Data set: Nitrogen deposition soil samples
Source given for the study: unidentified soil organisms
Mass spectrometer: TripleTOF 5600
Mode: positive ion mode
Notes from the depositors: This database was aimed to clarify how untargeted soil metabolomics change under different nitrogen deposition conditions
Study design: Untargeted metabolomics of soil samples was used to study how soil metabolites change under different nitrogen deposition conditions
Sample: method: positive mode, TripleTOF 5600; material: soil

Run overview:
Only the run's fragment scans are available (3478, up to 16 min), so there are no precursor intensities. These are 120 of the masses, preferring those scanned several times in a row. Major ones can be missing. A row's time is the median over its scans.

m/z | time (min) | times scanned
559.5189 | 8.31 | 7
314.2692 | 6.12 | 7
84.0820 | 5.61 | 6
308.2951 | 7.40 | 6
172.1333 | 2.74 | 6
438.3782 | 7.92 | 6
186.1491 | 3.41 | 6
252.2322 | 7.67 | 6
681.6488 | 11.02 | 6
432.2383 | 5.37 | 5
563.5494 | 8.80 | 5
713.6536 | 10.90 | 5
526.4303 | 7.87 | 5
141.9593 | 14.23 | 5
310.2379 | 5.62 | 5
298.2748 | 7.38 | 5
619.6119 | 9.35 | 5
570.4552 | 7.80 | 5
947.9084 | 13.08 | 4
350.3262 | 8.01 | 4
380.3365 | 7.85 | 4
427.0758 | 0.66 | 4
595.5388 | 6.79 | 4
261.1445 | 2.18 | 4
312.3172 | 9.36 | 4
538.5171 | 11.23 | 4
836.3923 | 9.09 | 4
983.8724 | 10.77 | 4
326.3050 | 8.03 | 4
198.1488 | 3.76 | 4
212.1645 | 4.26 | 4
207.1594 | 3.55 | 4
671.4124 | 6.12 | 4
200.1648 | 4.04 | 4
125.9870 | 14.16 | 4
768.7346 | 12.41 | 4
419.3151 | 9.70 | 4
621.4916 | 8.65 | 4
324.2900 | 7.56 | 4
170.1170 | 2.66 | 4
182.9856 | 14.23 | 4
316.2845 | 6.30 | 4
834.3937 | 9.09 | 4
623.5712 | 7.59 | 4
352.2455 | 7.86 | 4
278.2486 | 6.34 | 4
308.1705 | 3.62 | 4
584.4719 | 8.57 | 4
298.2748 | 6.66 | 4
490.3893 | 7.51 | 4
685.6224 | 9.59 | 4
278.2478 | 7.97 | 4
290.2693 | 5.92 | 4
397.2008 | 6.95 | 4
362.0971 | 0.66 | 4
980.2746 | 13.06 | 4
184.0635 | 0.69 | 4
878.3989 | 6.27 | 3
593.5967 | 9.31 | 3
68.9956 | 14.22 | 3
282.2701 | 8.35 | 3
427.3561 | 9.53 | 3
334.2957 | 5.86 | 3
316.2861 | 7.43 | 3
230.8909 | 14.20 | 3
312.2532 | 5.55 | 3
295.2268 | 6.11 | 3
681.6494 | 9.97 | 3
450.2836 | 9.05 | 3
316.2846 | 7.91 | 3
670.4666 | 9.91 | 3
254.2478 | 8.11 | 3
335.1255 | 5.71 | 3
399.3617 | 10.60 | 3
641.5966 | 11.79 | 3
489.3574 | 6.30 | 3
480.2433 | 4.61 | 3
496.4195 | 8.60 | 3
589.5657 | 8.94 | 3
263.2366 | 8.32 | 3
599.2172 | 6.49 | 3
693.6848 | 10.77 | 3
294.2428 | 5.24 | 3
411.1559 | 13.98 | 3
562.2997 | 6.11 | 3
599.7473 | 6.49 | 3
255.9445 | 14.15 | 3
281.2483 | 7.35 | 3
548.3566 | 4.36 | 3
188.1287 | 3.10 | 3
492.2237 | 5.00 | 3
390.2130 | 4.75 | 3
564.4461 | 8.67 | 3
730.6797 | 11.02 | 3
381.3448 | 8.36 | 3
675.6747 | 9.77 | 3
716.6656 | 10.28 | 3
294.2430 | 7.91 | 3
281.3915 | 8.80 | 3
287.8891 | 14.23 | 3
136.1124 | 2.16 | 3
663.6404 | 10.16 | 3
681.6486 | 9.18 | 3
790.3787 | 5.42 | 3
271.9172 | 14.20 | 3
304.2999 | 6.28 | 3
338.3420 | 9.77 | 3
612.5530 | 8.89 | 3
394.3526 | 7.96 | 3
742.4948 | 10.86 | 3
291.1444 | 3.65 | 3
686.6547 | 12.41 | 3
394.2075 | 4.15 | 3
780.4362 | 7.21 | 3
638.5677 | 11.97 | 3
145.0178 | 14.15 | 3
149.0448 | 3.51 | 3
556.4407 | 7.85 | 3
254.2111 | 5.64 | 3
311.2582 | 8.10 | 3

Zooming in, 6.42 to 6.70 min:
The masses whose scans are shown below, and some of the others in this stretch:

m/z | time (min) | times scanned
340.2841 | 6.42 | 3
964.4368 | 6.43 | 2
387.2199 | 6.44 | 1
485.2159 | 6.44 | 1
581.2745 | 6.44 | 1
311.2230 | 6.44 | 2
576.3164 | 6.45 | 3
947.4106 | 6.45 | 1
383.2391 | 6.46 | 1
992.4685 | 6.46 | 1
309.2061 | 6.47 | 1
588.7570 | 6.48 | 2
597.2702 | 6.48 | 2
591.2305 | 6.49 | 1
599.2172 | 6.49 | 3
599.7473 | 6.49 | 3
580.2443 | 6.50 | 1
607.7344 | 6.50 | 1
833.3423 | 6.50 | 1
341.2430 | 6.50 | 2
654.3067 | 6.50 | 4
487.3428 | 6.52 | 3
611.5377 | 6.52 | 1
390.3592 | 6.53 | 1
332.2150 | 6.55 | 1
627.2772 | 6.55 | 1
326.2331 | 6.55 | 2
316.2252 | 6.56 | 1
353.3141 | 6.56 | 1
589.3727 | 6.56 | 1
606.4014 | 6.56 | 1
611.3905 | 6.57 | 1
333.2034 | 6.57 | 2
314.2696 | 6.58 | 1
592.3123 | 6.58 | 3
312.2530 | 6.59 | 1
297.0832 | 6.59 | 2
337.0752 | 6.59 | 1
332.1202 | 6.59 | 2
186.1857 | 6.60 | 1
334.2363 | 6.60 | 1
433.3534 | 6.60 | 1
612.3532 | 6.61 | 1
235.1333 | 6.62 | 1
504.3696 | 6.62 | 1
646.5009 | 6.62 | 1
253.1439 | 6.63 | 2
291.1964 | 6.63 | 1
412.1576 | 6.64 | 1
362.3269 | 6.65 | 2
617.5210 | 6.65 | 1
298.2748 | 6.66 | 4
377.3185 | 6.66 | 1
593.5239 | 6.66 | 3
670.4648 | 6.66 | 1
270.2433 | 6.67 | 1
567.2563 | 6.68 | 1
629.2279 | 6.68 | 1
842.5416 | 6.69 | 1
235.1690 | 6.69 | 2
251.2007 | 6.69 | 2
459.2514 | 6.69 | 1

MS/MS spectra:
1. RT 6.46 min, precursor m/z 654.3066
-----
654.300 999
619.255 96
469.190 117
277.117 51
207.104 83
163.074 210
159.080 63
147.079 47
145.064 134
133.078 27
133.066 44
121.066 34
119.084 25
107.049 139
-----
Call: Ion formula probably C39H44NO8+. A better scan would help confirm this. (p = 0.76).
Peaks:
- m/z 107.049 C7H7O+
- m/z 119.084 C9H11+
- m/z 121.066 C8H9O+
- m/z 133.066 C9H9O+
- m/z 145.064 C10H9O+
- m/z 147.079 C10H11O+
- m/z 159.080 C11H11O+
- m/z 163.074 C10H11O2+
- m/z 654.300 C39H44NO8+ (precursor)

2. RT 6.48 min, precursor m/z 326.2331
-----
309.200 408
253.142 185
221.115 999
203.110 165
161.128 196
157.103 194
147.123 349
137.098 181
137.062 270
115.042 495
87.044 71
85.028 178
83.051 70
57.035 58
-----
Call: Ion formula probably C18H32NO4+. A better scan would help confirm this. Some main peaks are unassigned, so the spectrum may be mixed.

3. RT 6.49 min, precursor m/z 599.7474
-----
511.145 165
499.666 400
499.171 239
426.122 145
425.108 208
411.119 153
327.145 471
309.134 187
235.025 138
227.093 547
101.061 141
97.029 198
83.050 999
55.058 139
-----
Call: By mass alone: 101.061 C5H9O2+. No confident formula. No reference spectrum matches.

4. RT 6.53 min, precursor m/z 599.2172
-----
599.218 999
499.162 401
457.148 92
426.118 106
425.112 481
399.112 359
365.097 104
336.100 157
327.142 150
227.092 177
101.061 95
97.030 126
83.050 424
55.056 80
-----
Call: By mass alone: 101.061 C5H9O2+, 97.030 C5H5O2+, 55.056 C4H7+. No confident formula. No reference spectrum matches.

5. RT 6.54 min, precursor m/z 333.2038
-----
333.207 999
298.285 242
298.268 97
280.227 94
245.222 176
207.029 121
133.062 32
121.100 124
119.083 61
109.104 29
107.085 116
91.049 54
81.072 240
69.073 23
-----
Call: The ion is C18H30NaO4+. Another ion of the same compound would help confirm this.

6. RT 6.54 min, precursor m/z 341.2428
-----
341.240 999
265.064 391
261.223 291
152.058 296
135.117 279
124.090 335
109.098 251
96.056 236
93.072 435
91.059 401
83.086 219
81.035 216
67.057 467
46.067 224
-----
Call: Ion formula probably C18H33N2O4+. A better scan would help confirm this.

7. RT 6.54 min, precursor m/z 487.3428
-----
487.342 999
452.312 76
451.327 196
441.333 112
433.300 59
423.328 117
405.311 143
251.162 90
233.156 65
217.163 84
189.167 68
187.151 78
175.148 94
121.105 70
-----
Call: The ion is C30H47O5+.

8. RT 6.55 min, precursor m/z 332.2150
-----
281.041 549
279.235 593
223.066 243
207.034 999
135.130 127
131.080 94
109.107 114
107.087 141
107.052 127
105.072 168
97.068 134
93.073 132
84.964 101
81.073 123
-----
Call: By mass alone: 131.080 C5H11N2O2+, 107.087 C8H11+. No confident formula. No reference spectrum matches.

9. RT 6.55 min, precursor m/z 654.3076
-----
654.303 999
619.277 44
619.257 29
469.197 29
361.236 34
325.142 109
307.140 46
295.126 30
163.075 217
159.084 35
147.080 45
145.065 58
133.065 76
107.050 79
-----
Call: Ion formula probably C39H44NO8+. A better scan would help confirm this. (p = 0.76).
Peaks:
- m/z 107.050 C7H7O+
- m/z 133.065 C9H9O+
- m/z 145.065 C10H9O+
- m/z 147.080 C10H11O+
- m/z 163.075 C10H11O2+
- m/z 307.140 C13H23O8+
- m/z 325.142 C20H21O4+
- m/z 361.236 C22H33O4+
- m/z 469.197 C30H29O5+
- m/z 654.303 C39H44NO8+ (precursor)

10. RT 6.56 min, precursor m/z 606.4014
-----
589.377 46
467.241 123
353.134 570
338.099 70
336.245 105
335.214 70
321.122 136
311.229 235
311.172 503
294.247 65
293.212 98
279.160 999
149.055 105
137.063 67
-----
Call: No confident formula. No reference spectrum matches.

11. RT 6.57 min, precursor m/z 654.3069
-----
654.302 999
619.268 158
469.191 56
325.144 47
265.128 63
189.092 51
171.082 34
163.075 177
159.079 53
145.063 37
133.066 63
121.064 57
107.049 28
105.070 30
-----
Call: Ion formula probably C39H44NO8+. A better scan would help confirm this. (p = 0.76).
Peaks:
- m/z 105.070 C8H9+
- m/z 107.049 C7H7O+
- m/z 121.064 C8H9O+
- m/z 133.066 C9H9O+
- m/z 163.075 C10H11O2+
- m/z 171.082 C12H11O+
- m/z 189.092 C12H13O2+
- m/z 265.128 C11H21O7+
- m/z 325.144 C20H21O4+
- m/z 619.268 C39H39O7+ (H2O + NH3 lost)
- m/z 654.302 C39H44NO8+ (precursor)

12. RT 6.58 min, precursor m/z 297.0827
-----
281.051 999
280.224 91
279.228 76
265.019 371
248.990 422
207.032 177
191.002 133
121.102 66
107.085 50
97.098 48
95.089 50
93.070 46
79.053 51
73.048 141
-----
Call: Reads as siloxane background ion. (p = 0.95)

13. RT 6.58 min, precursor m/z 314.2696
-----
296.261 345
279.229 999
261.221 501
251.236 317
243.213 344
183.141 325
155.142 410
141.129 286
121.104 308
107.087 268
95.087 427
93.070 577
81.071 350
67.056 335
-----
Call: The ion is C18H36NO3+. (p = 0.99).
Peaks:
- m/z 81.071 C6H9+
- m/z 93.070 C7H9+
- m/z 95.087 C7H11+
- m/z 107.087 C8H11+
- m/z 141.129 C9H17O+
- m/z 155.142 C10H19O+
- m/z 243.213 C18H27+
- m/z 251.236 C17H31O+ (CH5NO2 lost)
- m/z 261.221 C18H29O+ (2 H2O + NH3 lost)
- m/z 296.261 C18H34NO2+ (H2O lost)

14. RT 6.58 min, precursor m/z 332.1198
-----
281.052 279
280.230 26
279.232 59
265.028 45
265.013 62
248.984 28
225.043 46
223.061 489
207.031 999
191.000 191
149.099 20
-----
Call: Reads as siloxane background ion. (p = 0.95)

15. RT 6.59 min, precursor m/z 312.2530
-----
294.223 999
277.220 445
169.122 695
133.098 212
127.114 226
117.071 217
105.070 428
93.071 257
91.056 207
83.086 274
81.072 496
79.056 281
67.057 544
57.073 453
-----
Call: Ion formula probably C18H34NO3+. A better scan would help confirm this.

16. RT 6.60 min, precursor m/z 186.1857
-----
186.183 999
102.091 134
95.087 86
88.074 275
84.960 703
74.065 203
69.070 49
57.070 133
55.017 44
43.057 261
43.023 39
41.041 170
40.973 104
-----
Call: By mass alone: 88.074 C4H10NO+, 69.070 C5H9+, 57.070 C4H9+. No confident formula. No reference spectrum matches.

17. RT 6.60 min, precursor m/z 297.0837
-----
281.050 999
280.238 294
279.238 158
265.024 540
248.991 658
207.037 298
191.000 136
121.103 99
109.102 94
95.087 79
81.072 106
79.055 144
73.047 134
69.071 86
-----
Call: Reads as siloxane background ion. (p = 0.95)

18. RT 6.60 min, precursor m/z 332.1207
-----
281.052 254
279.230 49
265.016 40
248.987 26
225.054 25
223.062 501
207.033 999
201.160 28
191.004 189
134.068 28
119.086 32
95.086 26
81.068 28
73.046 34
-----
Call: Reads as siloxane background ion. (p = 0.95)

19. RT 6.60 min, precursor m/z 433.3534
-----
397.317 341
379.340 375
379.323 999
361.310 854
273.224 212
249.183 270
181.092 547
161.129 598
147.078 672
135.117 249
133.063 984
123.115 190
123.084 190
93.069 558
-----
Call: Ion formula probably C24H49O6+. A better scan would help confirm this.

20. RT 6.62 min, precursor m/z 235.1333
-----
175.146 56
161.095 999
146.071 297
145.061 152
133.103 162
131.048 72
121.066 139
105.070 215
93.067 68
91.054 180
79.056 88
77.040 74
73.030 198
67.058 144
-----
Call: The ion is C14H19O3+. (p = 0.99).
Peaks:
- m/z 77.040 C6H5+
- m/z 79.056 C6H7+
- m/z 91.054 C7H7+
- m/z 105.070 C8H9+
- m/z 121.066 C8H9O+
- m/z 131.048 C9H7O+
- m/z 133.103 C10H13+
- m/z 161.095 C11H13O+ (C3H6O2 lost)

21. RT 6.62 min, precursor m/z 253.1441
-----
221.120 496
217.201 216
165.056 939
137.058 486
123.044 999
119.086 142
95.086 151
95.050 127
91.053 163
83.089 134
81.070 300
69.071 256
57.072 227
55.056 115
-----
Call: C14H21O4+; most likely C14H20O4 as [M+H]+. No structure assigned. (p = 0.97).
Peaks:
- m/z 55.056 C4H7+
- m/z 69.071 C5H9+
- m/z 81.070 C6H9+
- m/z 91.053 C7H7+
- m/z 95.050 C6H7O+
- m/z 95.086 C7H11+
- m/z 119.086 C9H11+
- m/z 123.044 C7H7O2+
- m/z 137.058 C8H9O2+
- m/z 165.056 C9H9O3+ (C5H12O lost)

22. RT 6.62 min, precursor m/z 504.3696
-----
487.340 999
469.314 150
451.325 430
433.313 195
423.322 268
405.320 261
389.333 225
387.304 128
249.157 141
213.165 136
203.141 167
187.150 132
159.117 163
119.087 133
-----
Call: The ion is C30H50NO5+. (p = 1.00).
Peaks:
- m/z 119.087 C9H11+
- m/z 159.117 C12H15+
- m/z 187.150 C14H19+
- m/z 203.141 C14H19O+
- m/z 213.165 C16H21+
- m/z 387.304 C29H39+
- m/z 423.322 C29H43O2+
- m/z 433.313 C30H41O2+
- m/z 451.325 C30H43O3+ (2 H2O + NH3 lost)
- m/z 487.340 C30H47O5+ (NH3 lost)

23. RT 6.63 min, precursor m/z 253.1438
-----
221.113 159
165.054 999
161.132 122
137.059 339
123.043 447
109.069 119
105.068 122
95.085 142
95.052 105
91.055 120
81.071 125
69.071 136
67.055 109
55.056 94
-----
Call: C14H21O4+; most likely C14H20O4 as [M+H]+. No structure assigned. (p = 0.97).
Peaks:
- m/z 67.055 C5H7+
- m/z 69.071 C5H9+
- m/z 81.071 C6H9+
- m/z 91.055 C7H7+
- m/z 95.085 C7H11+
- m/z 123.043 C7H7O2+
- m/z 137.059 C8H9O2+
- m/z 161.132 C12H17+ (C2H4O4 lost)
- m/z 165.054 C9H9O3+ (C5H12O lost)

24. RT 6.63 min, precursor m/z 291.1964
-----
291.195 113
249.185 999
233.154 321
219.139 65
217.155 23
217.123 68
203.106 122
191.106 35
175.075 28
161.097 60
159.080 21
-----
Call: The ion is C18H27O3+. (p = 1.00).
Peaks:
- m/z 161.097 C11H13O+
- m/z 203.106 C13H15O2+ (C5H12O lost)
- m/z 217.123 C14H17O2+ (C4H10O lost)
- m/z 219.139 C14H19O2+ (C4H8O lost)
- m/z 233.154 C15H21O2+ (C3H6O lost)
- m/z 249.185 C16H25O2+ (C2H2O lost)
- m/z 291.195 C18H27O3+ (precursor)
Chance of each structure:
- COC(=O)CC(O)c1cc(C(C)(C)C)c(O)c(C(C)(C)C)c1 as [M+H-H2O]+ 0.08
- 1-(3,5-ditert-butyl-4-hydroxyphenyl)butane-1,3-dione, CC(=O)CC(=O)c1cc(C(C)(C)C)c(O)c(C(C)(C)C)c1 as [M+H]+ 0.05
- something else 0.87

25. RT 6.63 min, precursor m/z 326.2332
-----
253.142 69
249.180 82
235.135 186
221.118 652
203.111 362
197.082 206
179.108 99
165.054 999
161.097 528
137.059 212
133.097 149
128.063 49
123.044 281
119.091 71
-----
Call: C18H32NO4+; most likely C18H28O4 as [M+NH4]+. No structure assigned. (p = 0.97).
Peaks:
- m/z 123.044 C7H7O2+
- m/z 137.059 C8H9O2+
- m/z 161.097 C11H13O+
- m/z 165.054 C9H9O3+
- m/z 179.108 C11H15O2+
- m/z 197.082 C10H13O4+
- m/z 253.142 C14H21O4+ (C4H11N lost)

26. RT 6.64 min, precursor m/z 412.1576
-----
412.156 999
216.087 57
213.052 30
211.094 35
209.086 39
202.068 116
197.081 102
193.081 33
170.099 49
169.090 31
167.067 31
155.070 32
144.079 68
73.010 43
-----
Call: No confident formula. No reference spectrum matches.

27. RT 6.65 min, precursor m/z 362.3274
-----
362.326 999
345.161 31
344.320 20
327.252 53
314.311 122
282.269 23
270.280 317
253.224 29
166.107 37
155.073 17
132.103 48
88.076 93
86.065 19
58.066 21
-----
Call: The ion is C20H44NO4+. (p = 0.95). Likely class: Organonitrogen compounds. A better scan would help confirm this.
Peaks:
- m/z 58.066 C3H8N+
- m/z 88.076 C4H10NO+
- m/z 132.103 C6H14NO2+
- m/z 166.107 C6H16NO4+
- m/z 270.280 C17H36NO+ (C3H8O3 lost)
- m/z 362.326 C20H44NO4+ (precursor)
Chance of each structure for C20H43NO4 [M+H]+:
- 3-[2,3-dihydroxypropyl(tetradecyl)amino]propane-1,2-diol, CCCCCCCCCCCCCCN(CC(O)CO)CC(O)CO 0.19
- something else 0.81

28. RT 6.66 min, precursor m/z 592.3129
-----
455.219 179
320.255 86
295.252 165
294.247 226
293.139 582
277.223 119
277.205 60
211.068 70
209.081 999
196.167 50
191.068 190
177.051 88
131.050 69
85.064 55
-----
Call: Ion formula probably C31H46NO10+. (p = 0.51).
Peaks:
- m/z 85.064 C5H9O+
- m/z 131.050 C9H7O+
- m/z 209.081 C11H13O4+
- m/z 293.139 C16H21O5+

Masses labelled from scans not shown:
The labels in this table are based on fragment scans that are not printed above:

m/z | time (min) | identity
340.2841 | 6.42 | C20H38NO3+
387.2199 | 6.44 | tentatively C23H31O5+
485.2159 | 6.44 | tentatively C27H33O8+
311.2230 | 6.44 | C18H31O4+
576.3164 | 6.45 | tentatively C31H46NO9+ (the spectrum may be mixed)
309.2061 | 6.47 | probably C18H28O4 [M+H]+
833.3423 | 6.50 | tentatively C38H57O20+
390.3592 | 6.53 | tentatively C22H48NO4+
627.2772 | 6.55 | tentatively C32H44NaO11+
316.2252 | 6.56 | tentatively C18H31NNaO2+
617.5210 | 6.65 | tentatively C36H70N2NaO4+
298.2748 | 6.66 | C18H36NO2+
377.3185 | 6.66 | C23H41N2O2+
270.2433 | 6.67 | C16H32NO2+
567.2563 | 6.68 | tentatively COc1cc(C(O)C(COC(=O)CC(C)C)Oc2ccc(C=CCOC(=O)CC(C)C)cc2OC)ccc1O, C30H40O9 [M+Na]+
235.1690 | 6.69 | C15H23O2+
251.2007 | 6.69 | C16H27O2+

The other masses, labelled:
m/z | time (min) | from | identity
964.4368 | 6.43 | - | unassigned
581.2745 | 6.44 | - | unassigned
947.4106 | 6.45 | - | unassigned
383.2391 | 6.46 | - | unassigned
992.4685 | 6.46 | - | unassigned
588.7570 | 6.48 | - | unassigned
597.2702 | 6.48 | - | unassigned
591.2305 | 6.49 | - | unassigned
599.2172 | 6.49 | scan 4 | unassigned
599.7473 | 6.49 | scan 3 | unassigned
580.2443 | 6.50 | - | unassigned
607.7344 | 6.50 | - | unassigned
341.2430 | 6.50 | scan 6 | tentatively C18H33N2O4+
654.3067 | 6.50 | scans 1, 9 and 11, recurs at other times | tentatively C39H44NO8+ (perhaps background, or a peak's tail)
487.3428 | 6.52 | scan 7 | probably C30H47O5+
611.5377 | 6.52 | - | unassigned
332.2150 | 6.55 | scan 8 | unassigned
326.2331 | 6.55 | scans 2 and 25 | probably C18H28O4 [M+NH4]+
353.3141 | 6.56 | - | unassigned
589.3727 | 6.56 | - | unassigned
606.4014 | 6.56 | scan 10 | unassigned
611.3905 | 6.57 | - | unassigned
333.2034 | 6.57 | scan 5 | probably C18H30NaO4+
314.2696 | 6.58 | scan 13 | C18H36NO3+
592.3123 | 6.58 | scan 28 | tentatively C31H46NO10+
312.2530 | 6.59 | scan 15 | tentatively C18H34NO3+
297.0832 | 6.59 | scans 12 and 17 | probably a siloxane background ion
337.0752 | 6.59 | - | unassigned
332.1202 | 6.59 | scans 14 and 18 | probably a siloxane background ion
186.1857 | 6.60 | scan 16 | unassigned
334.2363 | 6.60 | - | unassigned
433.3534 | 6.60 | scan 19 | tentatively C24H49O6+
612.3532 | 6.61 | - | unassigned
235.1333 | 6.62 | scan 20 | C14H19O3+
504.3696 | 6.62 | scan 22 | C30H50NO5+
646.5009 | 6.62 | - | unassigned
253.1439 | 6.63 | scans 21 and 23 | probably C14H20O4 [M+H]+
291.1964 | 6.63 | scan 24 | C18H27O3+
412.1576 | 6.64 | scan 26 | unassigned
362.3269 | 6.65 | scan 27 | probably C20H44NO4+
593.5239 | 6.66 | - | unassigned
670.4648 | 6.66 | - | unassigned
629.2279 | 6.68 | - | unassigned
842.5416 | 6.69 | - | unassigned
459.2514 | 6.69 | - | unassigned